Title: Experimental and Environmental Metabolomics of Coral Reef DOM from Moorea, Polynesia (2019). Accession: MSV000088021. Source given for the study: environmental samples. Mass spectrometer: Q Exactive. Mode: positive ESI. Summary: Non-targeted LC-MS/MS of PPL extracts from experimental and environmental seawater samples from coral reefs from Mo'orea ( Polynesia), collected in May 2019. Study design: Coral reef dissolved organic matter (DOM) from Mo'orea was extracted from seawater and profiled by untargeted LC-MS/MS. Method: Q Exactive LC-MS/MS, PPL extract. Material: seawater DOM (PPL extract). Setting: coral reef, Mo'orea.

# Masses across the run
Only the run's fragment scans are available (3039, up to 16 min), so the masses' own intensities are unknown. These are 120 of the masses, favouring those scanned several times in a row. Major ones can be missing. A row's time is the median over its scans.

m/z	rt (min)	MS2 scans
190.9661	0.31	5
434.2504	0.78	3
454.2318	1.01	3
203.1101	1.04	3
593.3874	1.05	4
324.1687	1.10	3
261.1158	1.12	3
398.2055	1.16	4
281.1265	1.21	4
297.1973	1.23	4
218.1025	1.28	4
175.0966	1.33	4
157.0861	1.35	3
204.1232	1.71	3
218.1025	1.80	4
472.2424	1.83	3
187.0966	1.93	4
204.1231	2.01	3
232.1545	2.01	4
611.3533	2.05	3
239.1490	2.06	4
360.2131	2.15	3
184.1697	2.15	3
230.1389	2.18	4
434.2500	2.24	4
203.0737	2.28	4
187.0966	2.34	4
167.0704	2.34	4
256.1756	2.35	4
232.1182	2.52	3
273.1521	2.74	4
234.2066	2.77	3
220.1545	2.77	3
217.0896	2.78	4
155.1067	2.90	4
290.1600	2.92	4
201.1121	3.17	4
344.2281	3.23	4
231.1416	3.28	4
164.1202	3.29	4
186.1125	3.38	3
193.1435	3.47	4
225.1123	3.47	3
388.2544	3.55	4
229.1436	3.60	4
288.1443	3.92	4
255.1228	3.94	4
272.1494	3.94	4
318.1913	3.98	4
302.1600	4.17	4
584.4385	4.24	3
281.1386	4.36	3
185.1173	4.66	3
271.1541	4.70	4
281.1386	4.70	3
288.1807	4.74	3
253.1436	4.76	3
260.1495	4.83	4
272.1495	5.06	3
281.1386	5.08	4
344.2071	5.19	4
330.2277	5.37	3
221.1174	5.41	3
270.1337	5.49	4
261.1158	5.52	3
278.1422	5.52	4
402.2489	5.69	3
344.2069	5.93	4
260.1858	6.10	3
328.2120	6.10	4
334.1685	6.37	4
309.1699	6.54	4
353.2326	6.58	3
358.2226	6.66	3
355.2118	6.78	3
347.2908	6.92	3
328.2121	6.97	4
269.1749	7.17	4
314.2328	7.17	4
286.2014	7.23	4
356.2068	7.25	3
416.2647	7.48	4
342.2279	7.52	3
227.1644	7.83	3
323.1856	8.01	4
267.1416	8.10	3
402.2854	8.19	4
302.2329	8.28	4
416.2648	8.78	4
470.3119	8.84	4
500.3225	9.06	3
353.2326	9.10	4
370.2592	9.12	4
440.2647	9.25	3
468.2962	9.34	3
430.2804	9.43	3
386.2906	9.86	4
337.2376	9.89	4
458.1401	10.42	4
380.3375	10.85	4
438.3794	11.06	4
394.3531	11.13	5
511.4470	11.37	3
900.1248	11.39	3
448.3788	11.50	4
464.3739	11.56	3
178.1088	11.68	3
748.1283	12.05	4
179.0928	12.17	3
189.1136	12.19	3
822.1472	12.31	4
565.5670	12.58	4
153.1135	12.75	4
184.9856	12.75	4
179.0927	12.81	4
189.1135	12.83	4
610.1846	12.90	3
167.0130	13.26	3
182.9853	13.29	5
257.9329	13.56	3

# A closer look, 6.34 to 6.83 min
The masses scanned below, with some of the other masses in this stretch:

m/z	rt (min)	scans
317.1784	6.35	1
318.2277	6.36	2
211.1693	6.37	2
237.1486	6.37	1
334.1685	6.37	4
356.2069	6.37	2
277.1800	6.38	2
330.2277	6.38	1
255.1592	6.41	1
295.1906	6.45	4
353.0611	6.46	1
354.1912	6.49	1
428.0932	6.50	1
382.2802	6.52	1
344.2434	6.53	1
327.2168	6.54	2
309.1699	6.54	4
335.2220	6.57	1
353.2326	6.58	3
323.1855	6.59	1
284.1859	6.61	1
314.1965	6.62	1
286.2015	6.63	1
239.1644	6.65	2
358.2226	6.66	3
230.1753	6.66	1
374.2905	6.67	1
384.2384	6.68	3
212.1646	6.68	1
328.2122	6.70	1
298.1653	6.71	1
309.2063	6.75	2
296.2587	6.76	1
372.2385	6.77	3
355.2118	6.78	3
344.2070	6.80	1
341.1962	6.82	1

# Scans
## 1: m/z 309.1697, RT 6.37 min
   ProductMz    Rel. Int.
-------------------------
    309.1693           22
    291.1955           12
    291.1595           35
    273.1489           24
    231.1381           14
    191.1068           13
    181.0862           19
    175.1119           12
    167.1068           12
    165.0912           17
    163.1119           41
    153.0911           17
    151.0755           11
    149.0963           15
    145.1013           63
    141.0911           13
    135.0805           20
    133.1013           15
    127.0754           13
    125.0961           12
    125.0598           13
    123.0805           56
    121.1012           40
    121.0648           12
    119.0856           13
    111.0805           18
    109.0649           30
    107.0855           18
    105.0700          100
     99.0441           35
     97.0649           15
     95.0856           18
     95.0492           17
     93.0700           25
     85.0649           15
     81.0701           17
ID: Ion formula C17H25O5+; adduct and structure open. Confidence 1.00.
Peak assignments:
- 81.0701: C6H9+
- 85.0649: C5H9O+
- 93.0700: C7H9+
- 95.0492: C6H7O+
- 95.0856: C7H11+
- 97.0649: C6H9O+
- 99.0441: C5H7O2+
- 105.0700: C8H9+
- 107.0855: C8H11+
- 109.0649: C7H9O+
- 111.0805: C7H11O+
- 119.0856: C9H11+
- 121.0648: C8H9O+
- 125.0598: C7H9O2+
- 125.0961: C8H13O+
- 127.0754: C7H11O2+
- 141.0911: C8H13O2+
- 151.0755: C9H11O2+
- 153.0911: C9H13O2+
- 163.1119: C11H15O+
- 165.0912: C10H13O2+
- 167.1068: C10H15O2+
- 175.1119: C12H15O+
- 181.0862: C10H13O3+
- 191.1068: C12H15O2+
- 231.1381: C15H19O2+ (loss of C2H6O3)
- 273.1489: C17H21O3+ (loss of 2 H2O)
- 291.1595: C17H23O4+ (loss of H2O)
- 309.1693: precursor

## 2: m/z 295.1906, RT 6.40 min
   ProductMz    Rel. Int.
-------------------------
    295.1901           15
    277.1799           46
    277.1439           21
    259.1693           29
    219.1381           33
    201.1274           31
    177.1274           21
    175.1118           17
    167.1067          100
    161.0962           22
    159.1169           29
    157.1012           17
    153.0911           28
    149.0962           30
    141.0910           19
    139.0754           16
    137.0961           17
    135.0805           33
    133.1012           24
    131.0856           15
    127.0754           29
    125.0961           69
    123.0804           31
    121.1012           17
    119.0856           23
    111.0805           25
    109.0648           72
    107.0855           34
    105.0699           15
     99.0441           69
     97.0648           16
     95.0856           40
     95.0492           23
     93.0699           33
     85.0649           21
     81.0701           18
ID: Ion formula C17H27O4+; adduct and structure open. Confidence 1.00.
Peak assignments:
- 81.0701: C6H9+
- 85.0649: C5H9O+
- 93.0699: C7H9+
- 95.0492: C6H7O+
- 95.0856: C7H11+
- 97.0648: C6H9O+
- 99.0441: C5H7O2+
- 105.0699: C8H9+
- 107.0855: C8H11+
- 109.0648: C7H9O+
- 111.0805: C7H11O+
- 119.0856: C9H11+
- 125.0961: C8H13O+
- 127.0754: C7H11O2+
- 131.0856: C10H11+
- 137.0961: C9H13O+
- 139.0754: C8H11O2+
- 141.0910: C8H13O2+
- 153.0911: C9H13O2+
- 157.1012: C12H13+
- 159.1169: C12H15+
- 161.0962: C11H13O+
- 167.1067: C10H15O2+
- 175.1118: C12H15O+
- 177.1274: C12H17O+
- 201.1274: C14H17O+
- 219.1381: C14H19O2+ (loss of C3H8O2)
- 259.1693: C17H23O2+ (loss of 2 H2O)
- 277.1799: C17H25O3+ (loss of H2O)
- 295.1901: precursor

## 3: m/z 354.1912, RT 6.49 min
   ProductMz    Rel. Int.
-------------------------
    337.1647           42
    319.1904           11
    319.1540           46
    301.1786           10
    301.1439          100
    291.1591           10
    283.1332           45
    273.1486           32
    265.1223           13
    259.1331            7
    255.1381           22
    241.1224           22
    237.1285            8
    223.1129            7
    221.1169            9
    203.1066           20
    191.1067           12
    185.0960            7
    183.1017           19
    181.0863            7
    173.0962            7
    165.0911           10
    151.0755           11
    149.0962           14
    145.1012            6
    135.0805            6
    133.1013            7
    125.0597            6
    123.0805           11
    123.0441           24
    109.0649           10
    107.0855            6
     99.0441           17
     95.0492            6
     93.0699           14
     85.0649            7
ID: Ion C18H28NO6+, likely [M+NH4]+ of C18H24O6; structure open. Confidence 1.00.
Peak assignments:
- 85.0649: C5H9O+
- 93.0699: C7H9+
- 95.0492: C6H7O+
- 99.0441: C5H7O2+
- 107.0855: C8H11+
- 109.0649: C7H9O+
- 123.0441: C7H7O2+
- 125.0597: C7H9O2+
- 151.0755: C9H11O2+
- 165.0911: C10H13O2+
- 173.0962: C12H13O+
- 181.0863: C10H13O3+
- 183.1017: C10H15O3+
- 185.0960: C13H13O+
- 191.1067: C12H15O2+
- 203.1066: C13H15O2+
- 221.1169: C13H17O3+
- 237.1285: C17H17O+
- 241.1224: C16H17O2+
- 255.1381: C17H19O2+
- 259.1331: C16H19O3+
- 265.1223: C18H17O2+
- 273.1486: C17H21O3+
- 283.1332: C18H19O3+
- 291.1591: C17H23O4+ (loss of CH5NO2)
- 301.1439: C18H21O4+ (loss of 2 H2O + NH3)
- 319.1540: C18H23O5+ (loss of H2O + NH3)
- 337.1647: C18H25O6+ (loss of NH3)

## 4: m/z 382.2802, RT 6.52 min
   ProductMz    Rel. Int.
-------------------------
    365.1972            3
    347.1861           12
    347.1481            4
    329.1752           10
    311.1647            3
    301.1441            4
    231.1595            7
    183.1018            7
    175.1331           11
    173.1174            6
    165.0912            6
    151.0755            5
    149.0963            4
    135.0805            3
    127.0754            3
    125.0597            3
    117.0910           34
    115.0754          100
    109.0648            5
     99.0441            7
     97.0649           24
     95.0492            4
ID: Ion C18H40NO7+, likely [M+NH4]+ of C18H36O7; structure open. Confidence 0.94.
Peak assignments:
- 97.0649: C6H9O+
- 99.0441: C5H7O2+
- 109.0648: C7H9O+
- 115.0754: C6H11O2+
- 117.0910: C6H13O2+
- 151.0755: C9H11O2+
- 165.0912: C10H13O2+
- 173.1174: C9H17O3+
- 175.1331: C9H19O3+
- 183.1018: C10H15O3+

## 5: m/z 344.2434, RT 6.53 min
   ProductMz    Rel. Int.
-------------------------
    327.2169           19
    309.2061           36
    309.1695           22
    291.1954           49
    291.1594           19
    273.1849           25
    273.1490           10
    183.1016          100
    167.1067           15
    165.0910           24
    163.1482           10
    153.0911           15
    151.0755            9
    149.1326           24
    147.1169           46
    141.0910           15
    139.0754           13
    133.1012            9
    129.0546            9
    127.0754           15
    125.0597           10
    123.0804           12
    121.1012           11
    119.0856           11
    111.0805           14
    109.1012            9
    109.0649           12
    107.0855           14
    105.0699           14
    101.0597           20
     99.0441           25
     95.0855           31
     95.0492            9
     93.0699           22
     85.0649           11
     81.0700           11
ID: Ion formula C18H34NO5+; adduct and structure open. Confidence 1.00.
Peak assignments:
- 81.0700: C6H9+
- 85.0649: C5H9O+
- 93.0699: C7H9+
- 95.0492: C6H7O+
- 95.0855: C7H11+
- 99.0441: C5H7O2+
- 101.0597: C5H9O2+
- 105.0699: C8H9+
- 107.0855: C8H11+
- 109.0649: C7H9O+
- 109.1012: C8H13+
- 111.0805: C7H11O+
- 119.0856: C9H11+
- 125.0597: C7H9O2+
- 127.0754: C7H11O2+
- 129.0546: C6H9O3+
- 139.0754: C8H11O2+
- 141.0910: C8H13O2+
- 147.1169: C11H15+
- 149.1326: C11H17+
- 151.0755: C9H11O2+
- 153.0911: C9H13O2+
- 163.1482: C12H19+
- 165.0910: C10H13O2+
- 167.1067: C10H15O2+
- 183.1016: C10H15O3+
- 273.1849: C18H25O2+
- 291.1954: C18H27O3+ (loss of 2 H2O + NH3)
- 309.2061: C18H29O4+ (loss of H2O + NH3)
- 327.2169: C18H31O5+ (loss of NH3)

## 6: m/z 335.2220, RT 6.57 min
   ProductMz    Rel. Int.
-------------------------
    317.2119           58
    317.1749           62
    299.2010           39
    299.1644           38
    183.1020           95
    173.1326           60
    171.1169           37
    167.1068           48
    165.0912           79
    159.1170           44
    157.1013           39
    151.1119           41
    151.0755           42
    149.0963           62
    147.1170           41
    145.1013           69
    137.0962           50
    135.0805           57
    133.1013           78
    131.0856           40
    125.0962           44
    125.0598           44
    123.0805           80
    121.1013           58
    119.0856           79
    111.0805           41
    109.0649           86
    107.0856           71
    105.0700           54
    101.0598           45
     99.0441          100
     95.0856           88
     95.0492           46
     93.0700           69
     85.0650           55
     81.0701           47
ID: Ion formula C20H31O4+; adduct and structure open. Confidence 1.00.
Peak assignments:
- 81.0701: C6H9+
- 85.0650: C5H9O+
- 93.0700: C7H9+
- 95.0492: C6H7O+
- 95.0856: C7H11+
- 99.0441: C5H7O2+
- 101.0598: C5H9O2+
- 105.0700: C8H9+
- 107.0856: C8H11+
- 109.0649: C7H9O+
- 111.0805: C7H11O+
- 119.0856: C9H11+
- 125.0598: C7H9O2+
- 125.0962: C8H13O+
- 131.0856: C10H11+
- 137.0962: C9H13O+
- 147.1170: C11H15+
- 151.0755: C9H11O2+
- 151.1119: C10H15O+
- 157.1013: C12H13+
- 159.1170: C12H15+
- 165.0912: C10H13O2+
- 167.1068: C10H15O2+
- 171.1169: C13H15+
- 173.1326: C13H17+
- 183.1020: C10H15O3+
- 299.2010: C20H27O2+ (loss of 2 H2O)
- 317.2119: C20H29O3+ (loss of H2O)

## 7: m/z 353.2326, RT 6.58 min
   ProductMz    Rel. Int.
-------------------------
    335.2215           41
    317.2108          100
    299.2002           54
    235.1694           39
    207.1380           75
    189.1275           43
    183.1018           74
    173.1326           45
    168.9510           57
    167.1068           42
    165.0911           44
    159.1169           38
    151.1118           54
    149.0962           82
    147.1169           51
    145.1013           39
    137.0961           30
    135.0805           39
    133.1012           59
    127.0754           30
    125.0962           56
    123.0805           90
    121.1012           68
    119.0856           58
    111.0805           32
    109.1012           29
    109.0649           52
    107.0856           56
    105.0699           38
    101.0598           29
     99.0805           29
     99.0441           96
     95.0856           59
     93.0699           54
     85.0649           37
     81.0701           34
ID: Ion C20H33O5+, likely [M+H]+ of C20H32O5; structure open. Confidence 0.70.
Peak assignments:
- 81.0701: C6H9+
- 85.0649: C5H9O+
- 93.0699: C7H9+
- 95.0856: C7H11+
- 99.0441: C5H7O2+
- 99.0805: C6H11O+
- 101.0598: C5H9O2+
- 105.0699: C8H9+
- 107.0856: C8H11+
- 109.0649: C7H9O+
- 109.1012: C8H13+
- 111.0805: C7H11O+
- 119.0856: C9H11+
- 125.0962: C8H13O+
- 127.0754: C7H11O2+
- 137.0961: C9H13O+
- 147.1169: C11H15+
- 151.1118: C10H15O+
- 159.1169: C12H15+
- 165.0911: C10H13O2+
- 167.1068: C10H15O2+
- 173.1326: C13H17+
- 183.1018: C10H15O3+
- 189.1275: C13H17O+
- 207.1380: C13H19O2+
- 235.1694: C15H23O2+
- 299.2002: C20H27O2+ (loss of 3 H2O)
- 317.2108: C20H29O3+ (loss of 2 H2O)
- 335.2215: C20H31O4+ (loss of H2O)

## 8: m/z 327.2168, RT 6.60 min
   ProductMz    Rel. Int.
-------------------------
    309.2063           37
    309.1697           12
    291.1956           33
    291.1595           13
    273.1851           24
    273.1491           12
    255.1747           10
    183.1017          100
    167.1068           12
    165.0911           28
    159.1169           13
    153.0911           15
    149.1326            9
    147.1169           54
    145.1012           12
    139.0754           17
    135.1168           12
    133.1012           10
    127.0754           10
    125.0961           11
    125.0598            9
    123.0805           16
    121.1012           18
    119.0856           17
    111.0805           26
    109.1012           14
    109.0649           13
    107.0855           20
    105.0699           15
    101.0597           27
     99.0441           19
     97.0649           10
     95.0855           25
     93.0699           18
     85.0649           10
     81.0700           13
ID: Ion formula C18H31O5+; adduct and structure open. Confidence 1.00.
Peak assignments:
- 81.0700: C6H9+
- 85.0649: C5H9O+
- 93.0699: C7H9+
- 95.0855: C7H11+
- 97.0649: C6H9O+
- 99.0441: C5H7O2+
- 101.0597: C5H9O2+
- 105.0699: C8H9+
- 107.0855: C8H11+
- 109.0649: C7H9O+
- 109.1012: C8H13+
- 111.0805: C7H11O+
- 119.0856: C9H11+
- 125.0598: C7H9O2+
- 125.0961: C8H13O+
- 127.0754: C7H11O2+
- 135.1168: C10H15+
- 139.0754: C8H11O2+
- 147.1169: C11H15+
- 149.1326: C11H17+
- 153.0911: C9H13O2+
- 159.1169: C12H15+
- 165.0911: C10H13O2+
- 167.1068: C10H15O2+
- 183.1017: C10H15O3+
- 255.1747: C18H23O+
- 273.1851: C18H25O2+ (loss of 3 H2O)
- 291.1956: C18H27O3+ (loss of 2 H2O)
- 309.2063: C18H29O4+ (loss of H2O)

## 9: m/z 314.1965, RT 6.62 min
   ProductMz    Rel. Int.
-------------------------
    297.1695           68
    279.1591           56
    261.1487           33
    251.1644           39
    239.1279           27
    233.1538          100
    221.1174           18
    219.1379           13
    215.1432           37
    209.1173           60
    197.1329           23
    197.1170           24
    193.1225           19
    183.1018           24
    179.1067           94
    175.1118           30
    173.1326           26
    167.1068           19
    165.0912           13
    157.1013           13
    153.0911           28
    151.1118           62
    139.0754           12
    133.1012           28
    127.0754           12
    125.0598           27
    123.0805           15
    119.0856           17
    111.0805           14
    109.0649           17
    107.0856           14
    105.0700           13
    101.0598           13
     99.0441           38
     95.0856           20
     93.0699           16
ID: Ion C16H28NO5+, likely [M+NH4]+ of C16H24O5; structure open. Confidence 0.99.
Peak assignments:
- 93.0699: C7H9+
- 95.0856: C7H11+
- 99.0441: C5H7O2+
- 101.0598: C5H9O2+
- 105.0700: C8H9+
- 107.0856: C8H11+
- 109.0649: C7H9O+
- 111.0805: C7H11O+
- 119.0856: C9H11+
- 125.0598: C7H9O2+
- 127.0754: C7H11O2+
- 139.0754: C8H11O2+
- 151.1118: C10H15O+
- 153.0911: C9H13O2+
- 157.1013: C12H13+
- 165.0912: C10H13O2+
- 167.1068: C10H15O2+
- 173.1326: C13H17+
- 179.1067: C11H15O2+
- 183.1018: C10H15O3+
- 193.1225: C12H17O2+
- 197.1170: C11H17O3+
- 197.1329: C15H17+
- 209.1173: C12H17O3+
- 215.1432: C15H19O+
- 219.1379: C14H19O2+
- 221.1174: C13H17O3+
- 233.1538: C15H21O2+
- 239.1279: C13H19O4+ (loss of C3H9NO)
- 251.1644: C15H23O3+ (loss of CH5NO2)
- 261.1487: C16H21O3+ (loss of 2 H2O + NH3)
- 279.1591: C16H23O4+ (loss of H2O + NH3)
- 297.1695: C16H25O5+ (loss of NH3)

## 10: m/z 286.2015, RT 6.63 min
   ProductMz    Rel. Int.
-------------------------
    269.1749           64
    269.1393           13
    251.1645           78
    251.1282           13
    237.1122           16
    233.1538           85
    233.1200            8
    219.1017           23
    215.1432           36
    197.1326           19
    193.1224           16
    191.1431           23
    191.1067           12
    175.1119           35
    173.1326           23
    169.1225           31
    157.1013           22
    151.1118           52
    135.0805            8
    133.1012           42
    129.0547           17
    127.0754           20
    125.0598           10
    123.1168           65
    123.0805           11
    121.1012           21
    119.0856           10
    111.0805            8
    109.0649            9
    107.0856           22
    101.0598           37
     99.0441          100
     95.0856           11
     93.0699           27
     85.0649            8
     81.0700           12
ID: Ion formula C15H28NO4+; adduct and structure open. Confidence 1.00.
Peak assignments:
- 81.0700: C6H9+
- 85.0649: C5H9O+
- 93.0699: C7H9+
- 95.0856: C7H11+
- 99.0441: C5H7O2+
- 101.0598: C5H9O2+
- 107.0856: C8H11+
- 109.0649: C7H9O+
- 111.0805: C7H11O+
- 119.0856: C9H11+
- 123.1168: C9H15+
- 125.0598: C7H9O2+
- 127.0754: C7H11O2+
- 129.0547: C6H9O3+
- 151.1118: C10H15O+
- 157.1013: C12H13+
- 169.1225: C10H17O2+
- 173.1326: C13H17+
- 175.1119: C12H15O+
- 191.1067: C12H15O2+
- 191.1431: C13H19O+
- 193.1224: C12H17O2+
- 197.1326: C15H17+
- 215.1432: C15H19O+
- 233.1538: C15H21O2+ (loss of 2 H2O + NH3)
- 251.1645: C15H23O3+ (loss of H2O + NH3)
- 269.1749: C15H25O4+ (loss of NH3)

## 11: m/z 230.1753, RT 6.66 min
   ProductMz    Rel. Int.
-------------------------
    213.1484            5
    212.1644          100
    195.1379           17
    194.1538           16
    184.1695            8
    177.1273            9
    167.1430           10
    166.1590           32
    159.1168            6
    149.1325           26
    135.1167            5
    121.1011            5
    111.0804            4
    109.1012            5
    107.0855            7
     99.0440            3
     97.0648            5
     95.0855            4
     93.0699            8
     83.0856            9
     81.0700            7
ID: Ion C12H24NO3+, likely [M+H]+ of C12H23NO3; structure open. Confidence 0.98. Class: Fatty Acyls.
Peak assignments:
- 81.0700: C6H9+
- 83.0856: C6H11+
- 93.0699: C7H9+
- 95.0855: C7H11+
- 97.0648: C6H9O+
- 107.0855: C8H11+
- 109.1012: C8H13+
- 111.0804: C7H11O+
- 135.1167: C10H15+
- 149.1325: C11H17+
- 159.1168: C12H15+
- 166.1590: C11H20N+ (loss of CH2O2 + H2O)
- 167.1430: C11H19O+ (loss of CH5NO2)
- 177.1273: C12H17O+ (loss of 2 H2O + NH3)
- 184.1695: C11H22NO+ (loss of CH2O2)
- 194.1538: C12H20NO+ (loss of 2 H2O)
- 195.1379: C12H19O2+ (loss of H2O + NH3)
- 212.1644: C12H22NO2+ (loss of H2O)
- 213.1484: C12H21O3+ (loss of NH3)
Chance of each structure for C12H23NO3 [M+H]+:
- 12-amino-12-oxododecanoic acid, NC(=O)CCCCCCCCCCC(=O)O (in silico) (21%)
- none of these (79%)

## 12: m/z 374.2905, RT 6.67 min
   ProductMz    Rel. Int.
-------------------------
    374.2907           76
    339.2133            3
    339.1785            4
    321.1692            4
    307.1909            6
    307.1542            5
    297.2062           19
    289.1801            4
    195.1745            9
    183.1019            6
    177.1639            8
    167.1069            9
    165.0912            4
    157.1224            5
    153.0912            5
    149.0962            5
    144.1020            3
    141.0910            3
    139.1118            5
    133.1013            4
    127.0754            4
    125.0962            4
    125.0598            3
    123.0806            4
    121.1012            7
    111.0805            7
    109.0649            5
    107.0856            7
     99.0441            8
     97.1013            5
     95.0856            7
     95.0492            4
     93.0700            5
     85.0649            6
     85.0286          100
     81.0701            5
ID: Lipid: CAR 13:0;O (C20H39NO5, [M+H]+).
Peak assignments:
- 81.0701: C6H9+
- 85.0286: C4H5O2+
- 85.0649: C5H9O+
- 93.0700: C7H9+
- 95.0492: C6H7O+
- 95.0856: C7H11+
- 97.1013: C7H13+
- 99.0441: C5H7O2+
- 107.0856: C8H11+
- 109.0649: C7H9O+
- 111.0805: C7H11O+
- 125.0962: C8H13O+
- 139.1118: C9H15O+
- 153.0912: C9H13O2+
- 157.1224: C9H17O2+
- 165.0912: C10H13O2+
- 167.1069: C10H15O2+
- 177.1639: C13H21+
- 183.1019: C10H15O3+
- 195.1745: C13H23O+
- 297.2062: C17H29O4+
- 374.2907: precursor

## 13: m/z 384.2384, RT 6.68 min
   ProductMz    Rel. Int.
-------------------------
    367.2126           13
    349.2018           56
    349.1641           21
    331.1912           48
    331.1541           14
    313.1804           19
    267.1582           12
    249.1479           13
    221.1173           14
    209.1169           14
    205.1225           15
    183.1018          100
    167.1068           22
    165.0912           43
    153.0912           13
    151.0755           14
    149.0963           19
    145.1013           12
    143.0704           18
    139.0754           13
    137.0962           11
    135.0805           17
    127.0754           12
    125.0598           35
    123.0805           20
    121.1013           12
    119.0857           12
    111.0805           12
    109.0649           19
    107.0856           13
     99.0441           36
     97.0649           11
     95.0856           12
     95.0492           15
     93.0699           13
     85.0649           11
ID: Ion C20H34NO6+, likely [M+NH4]+ of C20H30O6; structure open. Confidence 0.96.
Peak assignments:
- 85.0649: C5H9O+
- 93.0699: C7H9+
- 95.0492: C6H7O+
- 95.0856: C7H11+
- 97.0649: C6H9O+
- 99.0441: C5H7O2+
- 107.0856: C8H11+
- 109.0649: C7H9O+
- 111.0805: C7H11O+
- 119.0857: C9H11+
- 125.0598: C7H9O2+
- 127.0754: C7H11O2+
- 137.0962: C9H13O+
- 139.0754: C8H11O2+
- 143.0704: C7H11O3+
- 151.0755: C9H11O2+
- 153.0912: C9H13O2+
- 165.0912: C10H13O2+
- 167.1068: C10H15O2+
- 183.1018: C10H15O3+
- 205.1225: C13H17O2+
- 209.1169: C12H17O3+
- 221.1173: C13H17O3+
- 249.1479: C15H21O3+
- 313.1804: C20H25O3+
- 331.1912: C20H27O4+ (loss of 2 H2O + NH3)
- 349.2018: C20H29O5+ (loss of H2O + NH3)
- 367.2126: C20H31O6+ (loss of NH3)

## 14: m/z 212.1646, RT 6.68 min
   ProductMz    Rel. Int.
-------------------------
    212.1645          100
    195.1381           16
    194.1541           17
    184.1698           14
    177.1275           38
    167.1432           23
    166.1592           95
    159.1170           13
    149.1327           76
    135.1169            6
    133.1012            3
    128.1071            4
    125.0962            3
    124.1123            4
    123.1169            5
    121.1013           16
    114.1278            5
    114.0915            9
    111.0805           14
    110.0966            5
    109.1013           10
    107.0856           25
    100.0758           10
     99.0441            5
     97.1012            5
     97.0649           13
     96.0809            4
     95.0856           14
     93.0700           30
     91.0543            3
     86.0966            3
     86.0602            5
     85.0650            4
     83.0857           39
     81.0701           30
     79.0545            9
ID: Appears at about the same time as scan 11, and together they fit one molecule, C12H23NO3, as [M+H]+ there and [M+H-H2O]+ here. So this ion is probably C12H22NO2+.
Peak assignments:
- 79.0545: C6H7+
- 81.0701: C6H9+
- 83.0857: C6H11+
- 86.0602: C4H8NO+
- 93.0700: C7H9+
- 95.0856: C7H11+
- 96.0809: C6H10N+
- 97.0649: C6H9O+
- 97.1012: C7H13+
- 99.0441: C5H7O2+
- 100.0758: C5H10NO+
- 107.0856: C8H11+
- 109.1013: C8H13+
- 110.0966: C7H12N+
- 111.0805: C7H11O+
- 114.0915: C6H12NO+ (loss of C6H10O)
- 114.1278: C7H16N+ (loss of C5H6O2)
- 123.1169: C9H15+ (loss of C3H7NO2)
- 124.1123: C8H14N+ (loss of C4H8O2)
- 128.1071: C7H14NO+ (loss of C5H8O)
- 135.1169: C10H15+ (loss of C2H7NO2)
- 149.1327: C11H17+ (loss of CH5NO2)
- 159.1170: C12H15+ (loss of 2 H2O + NH3)
- 166.1592: C11H20N+ (loss of CH2O2)
- 167.1432: C11H19O+ (loss of CH3NO)
- 177.1275: C12H17O+ (loss of H2O + NH3)
- 184.1698: C11H22NO+ (loss of CO)
- 194.1541: C12H20NO+ (loss of H2O)
- 195.1381: C12H19O2+ (loss of NH3)
- 212.1645: precursor

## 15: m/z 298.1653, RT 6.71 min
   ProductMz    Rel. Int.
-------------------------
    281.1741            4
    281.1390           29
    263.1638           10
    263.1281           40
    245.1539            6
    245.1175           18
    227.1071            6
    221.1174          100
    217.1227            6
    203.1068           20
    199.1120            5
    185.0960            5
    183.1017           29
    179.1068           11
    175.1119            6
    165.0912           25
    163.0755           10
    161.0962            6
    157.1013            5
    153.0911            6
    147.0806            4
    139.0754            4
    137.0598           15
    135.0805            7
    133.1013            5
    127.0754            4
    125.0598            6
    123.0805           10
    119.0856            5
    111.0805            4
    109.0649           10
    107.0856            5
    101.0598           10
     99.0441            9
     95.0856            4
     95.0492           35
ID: Ion C15H24NO5+, likely [M+NH4]+ of C15H20O5; structure open. Confidence 0.99.
Peak assignments:
- 95.0492: C6H7O+
- 95.0856: C7H11+
- 99.0441: C5H7O2+
- 101.0598: C5H9O2+
- 107.0856: C8H11+
- 109.0649: C7H9O+
- 111.0805: C7H11O+
- 119.0856: C9H11+
- 125.0598: C7H9O2+
- 127.0754: C7H11O2+
- 137.0598: C8H9O2+
- 139.0754: C8H11O2+
- 147.0806: C10H11O+
- 153.0911: C9H13O2+
- 157.1013: C12H13+
- 161.0962: C11H13O+
- 163.0755: C10H11O2+
- 165.0912: C10H13O2+
- 175.1119: C12H15O+
- 179.1068: C11H15O2+
- 183.1017: C10H15O3+
- 185.0960: C13H13O+
- 199.1120: C14H15O+
- 203.1068: C13H15O2+
- 217.1227: C14H17O2+
- 221.1174: C13H17O3+ (loss of C2H7NO2)
- 227.1071: C15H15O2+
- 245.1175: C15H17O3+ (loss of 2 H2O + NH3)
- 263.1281: C15H19O4+ (loss of H2O + NH3)
- 281.1390: C15H21O5+ (loss of NH3)

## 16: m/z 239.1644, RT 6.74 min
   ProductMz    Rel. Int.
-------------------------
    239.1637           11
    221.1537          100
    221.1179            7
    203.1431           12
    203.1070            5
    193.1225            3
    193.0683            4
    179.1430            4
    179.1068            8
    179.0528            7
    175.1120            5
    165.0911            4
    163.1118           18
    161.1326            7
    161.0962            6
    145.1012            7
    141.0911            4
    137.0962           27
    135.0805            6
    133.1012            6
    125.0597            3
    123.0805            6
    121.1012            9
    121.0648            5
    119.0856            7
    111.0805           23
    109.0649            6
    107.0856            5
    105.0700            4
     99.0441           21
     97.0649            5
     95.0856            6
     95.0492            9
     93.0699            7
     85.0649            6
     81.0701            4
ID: Ion C14H23O3+, likely [M+H]+ of C14H22O3; structure open. Confidence 0.90.
Peak assignments:
- 85.0649: C5H9O+
- 93.0699: C7H9+
- 95.0492: C6H7O+
- 95.0856: C7H11+
- 97.0649: C6H9O+
- 99.0441: C5H7O2+
- 105.0700: C8H9+
- 107.0856: C8H11+
- 109.0649: C7H9O+
- 111.0805: C7H11O+
- 119.0856: C9H11+
- 121.0648: C8H9O+
- 137.0962: C9H13O+
- 161.0962: C11H13O+
- 161.1326: C12H17+ (loss of C2H6O3)
- 163.1118: C11H15O+ (loss of C3H8O2)
- 175.1120: C12H15O+
- 179.1068: C11H15O2+ (loss of C3H8O)
- 179.1430: C12H19O+ (loss of C2H4O2)
- 203.1431: C14H19O+ (loss of 2 H2O)
- 221.1537: C14H21O2+ (loss of H2O)
- 239.1637: precursor

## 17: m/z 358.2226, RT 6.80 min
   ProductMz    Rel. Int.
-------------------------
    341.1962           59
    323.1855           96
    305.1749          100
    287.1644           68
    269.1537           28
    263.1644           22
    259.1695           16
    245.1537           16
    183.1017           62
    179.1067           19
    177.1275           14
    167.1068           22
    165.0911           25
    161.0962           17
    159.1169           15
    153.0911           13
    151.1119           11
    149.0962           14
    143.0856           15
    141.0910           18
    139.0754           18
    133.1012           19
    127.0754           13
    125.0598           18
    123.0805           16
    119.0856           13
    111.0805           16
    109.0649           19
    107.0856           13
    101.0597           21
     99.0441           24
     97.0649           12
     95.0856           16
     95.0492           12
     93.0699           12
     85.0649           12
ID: Ion C18H32NO6+, likely [M+NH4]+ of C18H28O6; structure open. Confidence 0.99.
Peak assignments:
- 85.0649: C5H9O+
- 93.0699: C7H9+
- 95.0492: C6H7O+
- 95.0856: C7H11+
- 97.0649: C6H9O+
- 99.0441: C5H7O2+
- 101.0597: C5H9O2+
- 107.0856: C8H11+
- 109.0649: C7H9O+
- 111.0805: C7H11O+
- 119.0856: C9H11+
- 125.0598: C7H9O2+
- 127.0754: C7H11O2+
- 139.0754: C8H11O2+
- 141.0910: C8H13O2+
- 143.0856: C11H11+
- 151.1119: C10H15O+
- 153.0911: C9H13O2+
- 159.1169: C12H15+
- 161.0962: C11H13O+
- 165.0911: C10H13O2+
- 167.1068: C10H15O2+
- 177.1275: C12H17O+
- 179.1067: C11H15O2+
- 183.1017: C10H15O3+
- 245.1537: C16H21O2+
- 259.1695: C17H23O2+
- 263.1644: C16H23O3+
- 269.1537: C18H21O2+
- 287.1644: C18H23O3+
- 305.1749: C18H25O4+ (loss of 2 H2O + NH3)
- 323.1855: C18H27O5+ (loss of H2O + NH3)
- 341.1962: C18H29O6+ (loss of NH3)

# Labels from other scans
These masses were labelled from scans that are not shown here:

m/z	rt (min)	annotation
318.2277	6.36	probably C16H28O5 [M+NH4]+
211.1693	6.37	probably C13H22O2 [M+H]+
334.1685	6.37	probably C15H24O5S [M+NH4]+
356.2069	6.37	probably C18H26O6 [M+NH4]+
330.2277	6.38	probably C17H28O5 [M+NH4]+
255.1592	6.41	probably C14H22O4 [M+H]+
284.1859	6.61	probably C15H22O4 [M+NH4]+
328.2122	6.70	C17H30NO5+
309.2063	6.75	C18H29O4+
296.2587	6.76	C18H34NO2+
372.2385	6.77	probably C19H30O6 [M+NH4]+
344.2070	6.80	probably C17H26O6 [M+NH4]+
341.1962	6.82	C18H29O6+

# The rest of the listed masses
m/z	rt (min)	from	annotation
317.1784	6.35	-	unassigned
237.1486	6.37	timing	probably [M+H-H2O]+ of the molecule that gives 255.1592 (C14H22O4)
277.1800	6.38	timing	probably [M+H-2H2O]+ of the molecule that gives 330.2277 (C17H28O5)
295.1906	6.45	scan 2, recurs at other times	C17H27O4+ (perhaps background, or a peak's tail)
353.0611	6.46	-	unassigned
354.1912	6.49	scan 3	probably C18H24O6 [M+NH4]+
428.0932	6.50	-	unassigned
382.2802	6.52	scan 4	probably C18H36O7 [M+NH4]+
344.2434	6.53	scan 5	C18H34NO5+
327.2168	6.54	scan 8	C18H31O5+
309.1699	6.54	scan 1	C17H25O5+
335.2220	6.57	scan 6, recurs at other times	C20H31O4+ (perhaps background, or a peak's tail)
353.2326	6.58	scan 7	probably C20H32O5 [M+H]+
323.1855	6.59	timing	probably [M+H-H2O]+ of the molecule that gives 358.2226 (C18H28O6)
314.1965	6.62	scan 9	probably C16H24O5 [M+NH4]+
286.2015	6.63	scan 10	C15H28NO4+
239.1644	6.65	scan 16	probably C14H22O3 [M+H]+
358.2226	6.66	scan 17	probably C18H28O6 [M+NH4]+
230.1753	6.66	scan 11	probably C12H23NO3 [M+H]+
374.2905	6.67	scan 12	CAR 13:0;O, C20H39NO5 [M+H]+
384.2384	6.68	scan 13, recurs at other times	probably C20H30O6 [M+NH4]+ (perhaps background, or a peak's tail)
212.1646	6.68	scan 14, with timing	probably [M+H-H2O]+ of the molecule that gives 230.1753 (C12H23NO3)
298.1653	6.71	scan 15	probably C15H20O5 [M+NH4]+
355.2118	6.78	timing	probably [M+H]+ of the molecule that gives 372.2385 (C19H30O6)

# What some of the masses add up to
- At 6.38 min, 2 masses probably come from one molecule, C17H28O5: 330.2277 [M+NH4]+ and 277.1800 [M+H-2H2O]+.
- At 6.41 min, 2 masses probably come from one molecule, C14H22O4: 255.1592 [M+H]+ and 237.1486 [M+H-H2O]+.
- At 6.66 min, 2 masses probably come from one molecule, C18H28O6: 358.2226 [M+NH4]+ and 323.1855 [M+H-H2O]+.
- At 6.66 min, 2 masses probably come from one molecule, C12H23NO3: 230.1753 [M+H]+ and 212.1646 [M+H-H2O]+.
- At 6.77 min, 2 masses probably come from one molecule, C19H30O6: 372.2385 [M+NH4]+ and 355.2118 [M+H]+.